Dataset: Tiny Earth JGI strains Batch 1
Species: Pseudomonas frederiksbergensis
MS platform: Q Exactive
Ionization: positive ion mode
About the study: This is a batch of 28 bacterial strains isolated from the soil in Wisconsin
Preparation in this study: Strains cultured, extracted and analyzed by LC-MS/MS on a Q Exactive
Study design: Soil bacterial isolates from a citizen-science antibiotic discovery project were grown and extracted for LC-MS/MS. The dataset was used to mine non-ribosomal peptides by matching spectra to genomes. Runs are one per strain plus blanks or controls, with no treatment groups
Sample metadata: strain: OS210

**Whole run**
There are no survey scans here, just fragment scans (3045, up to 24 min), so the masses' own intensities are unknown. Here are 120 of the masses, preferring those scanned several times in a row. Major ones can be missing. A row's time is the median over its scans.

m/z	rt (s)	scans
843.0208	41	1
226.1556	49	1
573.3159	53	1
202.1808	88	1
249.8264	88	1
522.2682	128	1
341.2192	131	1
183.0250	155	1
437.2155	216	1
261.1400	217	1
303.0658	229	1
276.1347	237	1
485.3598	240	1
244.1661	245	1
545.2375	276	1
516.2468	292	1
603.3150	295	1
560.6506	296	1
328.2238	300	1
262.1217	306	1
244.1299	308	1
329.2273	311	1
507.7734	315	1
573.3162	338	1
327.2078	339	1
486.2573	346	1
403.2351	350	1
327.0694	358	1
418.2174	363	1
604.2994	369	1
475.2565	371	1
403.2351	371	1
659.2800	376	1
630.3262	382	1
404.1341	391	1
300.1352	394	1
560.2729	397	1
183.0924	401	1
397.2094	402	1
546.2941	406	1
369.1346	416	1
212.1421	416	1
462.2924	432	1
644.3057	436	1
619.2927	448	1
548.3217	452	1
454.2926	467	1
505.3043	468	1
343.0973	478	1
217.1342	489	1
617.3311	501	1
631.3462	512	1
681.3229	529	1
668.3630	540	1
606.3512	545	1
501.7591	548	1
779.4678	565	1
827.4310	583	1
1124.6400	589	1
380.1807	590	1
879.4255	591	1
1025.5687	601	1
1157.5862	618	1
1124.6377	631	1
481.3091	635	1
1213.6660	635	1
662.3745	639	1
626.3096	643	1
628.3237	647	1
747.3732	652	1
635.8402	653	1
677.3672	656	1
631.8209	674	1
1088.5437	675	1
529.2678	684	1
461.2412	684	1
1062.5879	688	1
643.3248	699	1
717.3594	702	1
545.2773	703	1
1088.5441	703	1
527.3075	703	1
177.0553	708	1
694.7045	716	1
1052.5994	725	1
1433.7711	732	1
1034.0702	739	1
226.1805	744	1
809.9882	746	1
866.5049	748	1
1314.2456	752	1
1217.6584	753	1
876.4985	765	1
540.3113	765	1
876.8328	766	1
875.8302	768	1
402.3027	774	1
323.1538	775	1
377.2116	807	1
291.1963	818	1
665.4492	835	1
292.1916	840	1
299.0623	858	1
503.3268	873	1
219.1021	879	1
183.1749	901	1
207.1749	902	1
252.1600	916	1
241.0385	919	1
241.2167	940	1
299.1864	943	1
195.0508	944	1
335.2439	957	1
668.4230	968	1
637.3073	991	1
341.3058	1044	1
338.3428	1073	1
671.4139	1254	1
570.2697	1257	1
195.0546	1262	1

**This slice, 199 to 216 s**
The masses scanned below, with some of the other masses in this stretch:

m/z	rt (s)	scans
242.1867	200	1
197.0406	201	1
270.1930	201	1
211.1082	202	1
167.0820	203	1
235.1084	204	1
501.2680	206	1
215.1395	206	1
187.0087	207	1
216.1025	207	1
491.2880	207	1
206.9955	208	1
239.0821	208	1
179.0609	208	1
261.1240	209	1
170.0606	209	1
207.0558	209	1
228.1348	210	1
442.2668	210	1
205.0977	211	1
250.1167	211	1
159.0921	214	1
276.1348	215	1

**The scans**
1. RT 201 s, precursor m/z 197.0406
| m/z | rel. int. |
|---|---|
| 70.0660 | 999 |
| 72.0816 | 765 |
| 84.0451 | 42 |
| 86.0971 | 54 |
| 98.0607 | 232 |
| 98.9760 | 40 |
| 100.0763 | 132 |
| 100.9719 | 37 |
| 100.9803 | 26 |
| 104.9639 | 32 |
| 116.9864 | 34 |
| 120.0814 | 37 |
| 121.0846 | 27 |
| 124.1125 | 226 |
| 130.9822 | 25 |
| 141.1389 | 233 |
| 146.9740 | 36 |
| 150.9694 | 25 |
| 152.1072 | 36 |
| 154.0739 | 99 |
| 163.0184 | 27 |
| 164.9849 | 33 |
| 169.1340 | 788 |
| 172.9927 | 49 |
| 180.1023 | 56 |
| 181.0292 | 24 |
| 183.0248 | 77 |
Reads as inorganic or metal-containing ion. A better scan would help confirm this. Estimated probability 0.78.

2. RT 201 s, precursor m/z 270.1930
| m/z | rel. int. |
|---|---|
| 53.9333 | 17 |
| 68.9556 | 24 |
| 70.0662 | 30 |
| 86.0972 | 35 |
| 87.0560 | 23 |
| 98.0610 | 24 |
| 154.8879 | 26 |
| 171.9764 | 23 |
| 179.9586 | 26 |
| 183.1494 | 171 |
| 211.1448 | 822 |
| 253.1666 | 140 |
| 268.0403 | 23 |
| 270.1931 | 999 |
Tentatively cyclo(L-Leu-Arg), CC(C)CC1NC(=O)C(CCCNC(=N)N)NC1=O or a related isomer (C12H23N5O2, [M+H]+). Estimated probability 0.52.
Peak assignments:
- 86.0972: C5H12N+ (loss of C7H12N4O2)
- 183.1494: C10H19N2O+ (loss of C2H5N3O)
- 211.1448: C11H19N2O2+ (loss of CH5N3)
- 253.1666: C12H21N4O2+ (loss of NH3)
- 270.1931: C12H24N5O2+ precursor
Candidates for C12H23N5O2 [M+H]+, with the chance of each:
- cyclo(L-Leu-Arg), CC(C)CC1NC(=O)C(CCCNC(=N)N)NC1=O (0.42)
- CCC(C)C1NC(=O)C(CCCNC(=N)N)NC1=O (in silico) (0.07)
- not listed (0.51)

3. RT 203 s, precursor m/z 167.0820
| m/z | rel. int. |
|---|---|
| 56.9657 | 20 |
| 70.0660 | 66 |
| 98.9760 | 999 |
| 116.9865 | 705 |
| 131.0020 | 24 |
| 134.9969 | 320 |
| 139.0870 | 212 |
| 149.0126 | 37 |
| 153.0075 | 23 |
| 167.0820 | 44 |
Best ion formula, uncertain: C8H11N2O2+. Much of the strong signal is not assigned to this ion.

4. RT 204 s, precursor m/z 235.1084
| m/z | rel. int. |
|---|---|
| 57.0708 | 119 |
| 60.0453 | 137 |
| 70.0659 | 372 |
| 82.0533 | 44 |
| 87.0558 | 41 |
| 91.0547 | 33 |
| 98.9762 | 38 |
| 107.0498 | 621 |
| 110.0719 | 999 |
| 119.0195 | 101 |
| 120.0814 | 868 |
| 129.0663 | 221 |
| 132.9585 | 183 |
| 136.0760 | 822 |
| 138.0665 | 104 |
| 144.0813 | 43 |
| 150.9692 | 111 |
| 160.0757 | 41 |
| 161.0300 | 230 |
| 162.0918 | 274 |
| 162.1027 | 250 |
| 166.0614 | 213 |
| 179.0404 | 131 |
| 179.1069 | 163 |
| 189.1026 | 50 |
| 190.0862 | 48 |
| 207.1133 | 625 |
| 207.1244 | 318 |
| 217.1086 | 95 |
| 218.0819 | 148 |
Ion C12H15N2O3+, likely [M+H]+ of C12H14N2O3; structure open. Estimated probability 0.88.
Peak assignments:
- 57.0708: C4H9+ (loss of C8H6N2O3)
- 60.0453: C2H6NO+ (loss of C10H9NO2)
- 70.0659: C4H8N+ (loss of C8H7NO3)
- 87.0558: C3H7N2O+ (loss of C9H8O2)
- 107.0498: C7H7O+ (loss of C5H8N2O2)
- 120.0814: C8H10N+ (loss of C4H5NO3)
- 129.0663: C5H9N2O2+ (loss of C7H6O)
- 136.0760: C8H10NO+ (loss of C4H5NO2)
- 144.0813: C10H10N+ (loss of C2H5NO3)
- 160.0757: C10H10NO+ (loss of C2H5NO2)
- 162.0918: C10H12NO+ (loss of C2H3NO2)
- 179.1069: C11H15O2+ (loss of CN2O)
- 189.1026: C11H13N2O+ (loss of CH2O2)
- 190.0862: C11H12NO2+ (loss of CH3NO)
- 207.1133: C11H15N2O2+ (loss of CO)
- 218.0819: C12H12NO3+ (loss of NH3)
Candidates for C12H14N2O3 [M+H]+, with the chance of each:
- cyclo(L-Tyr-Ala), CC1NC(=O)C(Cc2ccc(O)cc2)NC1=O (0.42)
- CYCLO(-PHE-SER), O=C1NC(Cc2ccccc2)C(=O)NC1CO (0.03)
- not listed (0.55)

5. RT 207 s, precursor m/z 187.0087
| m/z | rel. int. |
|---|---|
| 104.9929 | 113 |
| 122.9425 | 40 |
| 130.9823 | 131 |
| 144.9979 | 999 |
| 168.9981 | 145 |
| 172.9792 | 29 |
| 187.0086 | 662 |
Reads as inorganic or metal-containing ion. A better scan would help confirm this. Estimated probability 0.78.

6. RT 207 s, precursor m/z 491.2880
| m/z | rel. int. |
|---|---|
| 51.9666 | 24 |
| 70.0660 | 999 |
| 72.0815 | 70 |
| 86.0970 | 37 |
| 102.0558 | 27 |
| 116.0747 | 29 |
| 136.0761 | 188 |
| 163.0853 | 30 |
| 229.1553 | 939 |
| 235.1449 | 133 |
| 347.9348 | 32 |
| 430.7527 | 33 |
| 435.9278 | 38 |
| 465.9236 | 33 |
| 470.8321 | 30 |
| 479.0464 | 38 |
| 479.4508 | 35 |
Ion C25H39N4O6+, likely [M+H]+ of C25H38N4O6; structure open. Estimated probability 0.86.
Peak assignments:
- 70.0660: C4H8N+
- 72.0815: C4H10N+
- 136.0761: C8H10NO+
- 229.1553: C11H21N2O3+
- 235.1449: C13H19N2O2+
Candidates for C25H38N4O6 [M+H]+, with the chance of each:
- tyrosyl-l-valyl-l-prolyl-l-leucine, CC(C)CC(NC(=O)C1CCCN1C(=O)C(NC(=O)C(N)Cc1ccc(O)cc1)C(C)C)C(=O)O (0.18)
- CCC(C)C(NC(=O)C1CCCN1C(=O)C(NC(=O)C(N)Cc1ccc(O)cc1)C(C)C)C(=O)O (in silico) (0.03)
- not listed (0.79)

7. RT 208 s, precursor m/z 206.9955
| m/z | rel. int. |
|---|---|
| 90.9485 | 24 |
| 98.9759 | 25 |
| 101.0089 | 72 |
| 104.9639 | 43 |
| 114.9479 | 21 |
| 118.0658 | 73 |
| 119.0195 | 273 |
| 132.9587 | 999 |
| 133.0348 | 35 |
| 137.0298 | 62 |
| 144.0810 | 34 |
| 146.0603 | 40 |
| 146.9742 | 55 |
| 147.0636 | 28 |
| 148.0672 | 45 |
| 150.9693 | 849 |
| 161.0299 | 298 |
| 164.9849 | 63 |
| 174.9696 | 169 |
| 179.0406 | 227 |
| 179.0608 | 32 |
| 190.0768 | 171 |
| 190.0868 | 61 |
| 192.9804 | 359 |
Neutral losses: CH4O to 174.9696.

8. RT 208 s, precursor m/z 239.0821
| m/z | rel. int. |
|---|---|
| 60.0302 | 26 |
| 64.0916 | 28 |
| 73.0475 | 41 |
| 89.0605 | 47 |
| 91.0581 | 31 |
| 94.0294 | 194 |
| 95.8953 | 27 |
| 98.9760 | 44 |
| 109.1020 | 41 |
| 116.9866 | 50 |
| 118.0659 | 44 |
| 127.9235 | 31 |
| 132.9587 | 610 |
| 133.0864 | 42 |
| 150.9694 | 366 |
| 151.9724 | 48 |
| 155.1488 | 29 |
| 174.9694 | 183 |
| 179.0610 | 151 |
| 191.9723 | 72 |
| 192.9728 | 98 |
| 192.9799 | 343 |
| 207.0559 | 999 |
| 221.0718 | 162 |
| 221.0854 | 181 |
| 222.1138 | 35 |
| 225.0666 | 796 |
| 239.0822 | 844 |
Best ion formula, uncertain: C14H11N2O2+. The call may need more than this one scan. Estimated probability 0.78.
Peak assignments:
- 94.0294: C5H4NO+ (loss of C9H7NO)
- 118.0659: C8H8N+ (loss of C6H3NO2)
- 179.0610: C12H7N2+ (loss of C2H4O2)
- 207.0559: C13H7N2O+ (loss of CH4O)
- 221.0718: C14H9N2O+ (loss of H2O)
- 225.0666: C13H9N2O2+ (loss of CH2)
- 239.0822: C14H11N2O2+ precursor
Candidates for C14H10N2O2 [M+H]+, with the chance of each:
- 3-benzylpyrrolo[1,2-a]pyrazine-1,4-dione, O=C1N=C(Cc2ccccc2)C(=O)n2cccc21 (0.17)
- not listed (0.83)

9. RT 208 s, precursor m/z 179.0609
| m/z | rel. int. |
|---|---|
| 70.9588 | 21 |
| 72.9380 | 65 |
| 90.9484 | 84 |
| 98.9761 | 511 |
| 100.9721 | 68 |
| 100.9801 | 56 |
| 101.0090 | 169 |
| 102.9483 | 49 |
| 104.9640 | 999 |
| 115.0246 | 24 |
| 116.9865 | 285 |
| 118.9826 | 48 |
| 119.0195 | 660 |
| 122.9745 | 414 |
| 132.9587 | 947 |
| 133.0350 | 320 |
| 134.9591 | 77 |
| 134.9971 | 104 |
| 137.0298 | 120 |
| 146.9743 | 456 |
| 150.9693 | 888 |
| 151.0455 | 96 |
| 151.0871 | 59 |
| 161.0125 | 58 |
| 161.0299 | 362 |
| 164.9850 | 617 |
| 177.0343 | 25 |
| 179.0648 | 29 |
Best ion formula, uncertain: C12H7N2+. May be an in-source fragment. Much of the strong signal is not assigned to this ion.

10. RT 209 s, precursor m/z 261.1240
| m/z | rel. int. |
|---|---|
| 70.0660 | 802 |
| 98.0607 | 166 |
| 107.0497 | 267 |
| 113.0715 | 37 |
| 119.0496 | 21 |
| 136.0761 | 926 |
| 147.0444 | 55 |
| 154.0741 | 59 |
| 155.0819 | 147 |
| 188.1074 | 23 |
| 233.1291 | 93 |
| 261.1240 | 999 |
[M+H]+, C14H16N2O3, c1cc(CC2N=C(O)C3CCCN3C2=O)ccc1O, cyclo(tyrosyl-prolyl) [level 2].
Peak assignments:
- 70.0660: C4H8N+ pyrrolinium (proline/pyrrolidine immonium)
- 98.0607: C5H8NO+ (loss of C9H9NO2)
- 107.0497: C7H7O+ hydroxybenzyl
- 113.0715: C5H9N2O+ (loss of C9H8O2)
- 119.0496: C8H7O+ (loss of C6H10N2O2)
- 136.0761: C8H10NO+ tyrosine immonium
- 147.0444: C9H7O2+ (loss of C5H10N2O)
- 155.0819: C7H11N2O2+ (loss of C7H6O)
- 188.1074: C12H14NO+ (loss of C2H3NO2)
- 233.1291: C13H17N2O2+ (loss of CO)
- 261.1240: C14H17N2O3+ precursor

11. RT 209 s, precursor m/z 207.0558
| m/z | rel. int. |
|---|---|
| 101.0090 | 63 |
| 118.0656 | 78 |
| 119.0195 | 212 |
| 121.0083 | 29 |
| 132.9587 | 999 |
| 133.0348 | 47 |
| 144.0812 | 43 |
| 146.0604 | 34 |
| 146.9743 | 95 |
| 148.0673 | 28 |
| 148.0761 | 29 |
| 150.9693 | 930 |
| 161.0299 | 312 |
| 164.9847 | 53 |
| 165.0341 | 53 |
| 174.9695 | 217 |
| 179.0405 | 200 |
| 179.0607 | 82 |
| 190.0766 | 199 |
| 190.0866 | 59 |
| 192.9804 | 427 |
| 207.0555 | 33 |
Best ion formula, uncertain: C13H7N2O+. Much of the strong signal is not assigned to this ion.

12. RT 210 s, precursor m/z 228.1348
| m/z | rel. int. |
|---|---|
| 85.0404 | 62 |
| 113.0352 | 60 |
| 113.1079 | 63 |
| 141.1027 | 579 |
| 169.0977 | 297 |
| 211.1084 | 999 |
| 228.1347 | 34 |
Ion C10H18N3O3+, likely [M+H]+ of C10H17N3O3; structure open. Estimated probability 0.90. Class: Carboxylic acids and derivatives.
Peak assignments:
- 85.0404: C3H5N2O+ (loss of C7H13NO2)
- 113.0352: C4H5N2O2+ (loss of C6H13NO)
- 113.1079: C6H13N2+ (loss of C4H5NO3)
- 141.1027: C7H13N2O+ (loss of C3H5NO2)
- 169.0977: C8H13N2O2+ (loss of C2H5NO)
- 211.1084: C10H15N2O3+ (loss of NH3)
- 228.1347: C10H18N3O3+ precursor
Candidates for C10H17N3O3 [M+H]+, with the chance of each:
- Cordycedipeptide A, CCC(C)C1NC(=O)C(CC(N)=O)NC1=O (0.39)
- CC(C)CC1NC(=O)C(CC(N)=O)NC1=O (0.20)
- not listed (0.41)

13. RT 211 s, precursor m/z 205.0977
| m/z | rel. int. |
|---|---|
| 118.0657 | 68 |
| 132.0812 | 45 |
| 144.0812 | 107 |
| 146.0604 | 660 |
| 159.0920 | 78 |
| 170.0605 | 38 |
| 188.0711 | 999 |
[M+H]+, C11H12N2O2, NC(Cc1c[nH]c2ccccc12)C(=O)O, Tryptophan [level 2] The isomer O=C(O)CNCc1c[nH]c2ccccc12 fits about as well.
Peak assignments:
- 118.0657: C8H8N+ (loss of C3H5NO2)
- 132.0812: C9H10N+ (loss of C2H3NO2)
- 144.0812: C10H10N+ (loss of CH3NO2)
- 146.0604: C9H8NO+ (loss of C2H5NO)
- 159.0920: C10H11N2+ (loss of CH2O2)
- 170.0605: C11H8NO+ (loss of H2O + NH3)
- 188.0711: C11H10NO2+ (loss of NH3)

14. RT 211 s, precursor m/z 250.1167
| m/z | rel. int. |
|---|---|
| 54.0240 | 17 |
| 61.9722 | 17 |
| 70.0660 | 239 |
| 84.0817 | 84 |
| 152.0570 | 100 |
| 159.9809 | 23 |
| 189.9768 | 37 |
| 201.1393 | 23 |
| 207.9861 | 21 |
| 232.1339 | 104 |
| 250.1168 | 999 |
Ion C10H17N3NaO3+, likely [M+Na]+ of C10H17N3O3; structure open. Estimated probability 0.84. Class: Carboxylic acids and derivatives. This ion alone may not settle the call.
Peak assignments:
- 70.0660: C4H8N+ (loss of C6H9N2NaO3)
- 84.0817: C5H10N+ (loss of C5H7N2NaO3)
- 250.1168: C10H17N3NaO3+ precursor

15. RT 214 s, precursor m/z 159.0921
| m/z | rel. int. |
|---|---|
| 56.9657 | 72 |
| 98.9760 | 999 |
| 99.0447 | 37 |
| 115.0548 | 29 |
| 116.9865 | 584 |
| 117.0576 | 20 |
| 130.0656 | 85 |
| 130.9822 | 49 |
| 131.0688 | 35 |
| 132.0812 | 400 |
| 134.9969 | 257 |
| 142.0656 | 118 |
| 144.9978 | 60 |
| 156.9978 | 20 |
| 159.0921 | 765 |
Best ion formula, uncertain: C10H11N2+. Much of the strong signal is not assigned to this ion.

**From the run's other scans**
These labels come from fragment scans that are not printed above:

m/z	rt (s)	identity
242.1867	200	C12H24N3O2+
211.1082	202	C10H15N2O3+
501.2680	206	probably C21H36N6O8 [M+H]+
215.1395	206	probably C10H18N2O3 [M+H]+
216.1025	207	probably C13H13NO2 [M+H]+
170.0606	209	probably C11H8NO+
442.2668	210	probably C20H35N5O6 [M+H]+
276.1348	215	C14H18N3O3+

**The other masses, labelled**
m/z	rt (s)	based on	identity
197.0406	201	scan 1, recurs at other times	probably an inorganic or metal-containing ion (perhaps background, or a peak's tail)
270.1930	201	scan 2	tentatively cyclo(L-Leu-Arg) or an isomer, C12H23N5O2 [M+H]+
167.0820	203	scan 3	tentatively C8H11N2O2+ (the spectrum may be mixed)
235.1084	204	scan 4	probably C12H14N2O3 [M+H]+
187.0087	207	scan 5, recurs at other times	probably an inorganic or metal-containing ion (perhaps background, or a peak's tail)
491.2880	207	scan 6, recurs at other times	probably C25H38N4O6 [M+H]+ (perhaps background, or a peak's tail)
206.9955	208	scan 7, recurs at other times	unknown (perhaps background, or a peak's tail)
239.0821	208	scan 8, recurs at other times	tentatively C14H11N2O2+ (perhaps background, or a peak's tail)
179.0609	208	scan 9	tentatively C12H7N2+ (the spectrum may be mixed)
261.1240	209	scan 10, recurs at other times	putatively cyclo(tyrosyl-prolyl), C14H16N2O3 [M+H]+ (perhaps background, or a peak's tail)
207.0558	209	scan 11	tentatively C13H7N2O+ (the spectrum may be mixed)
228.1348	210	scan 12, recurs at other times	probably C10H17N3O3 [M+H]+ (perhaps background, or a peak's tail)
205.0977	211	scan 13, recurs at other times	putatively Tryptophan or an isomer, C11H12N2O2 [M+H]+ (perhaps background, or a peak's tail)
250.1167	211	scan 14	probably C10H17N3O3 [M+Na]+
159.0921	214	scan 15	tentatively C10H11N2+ (the spectrum may be mixed)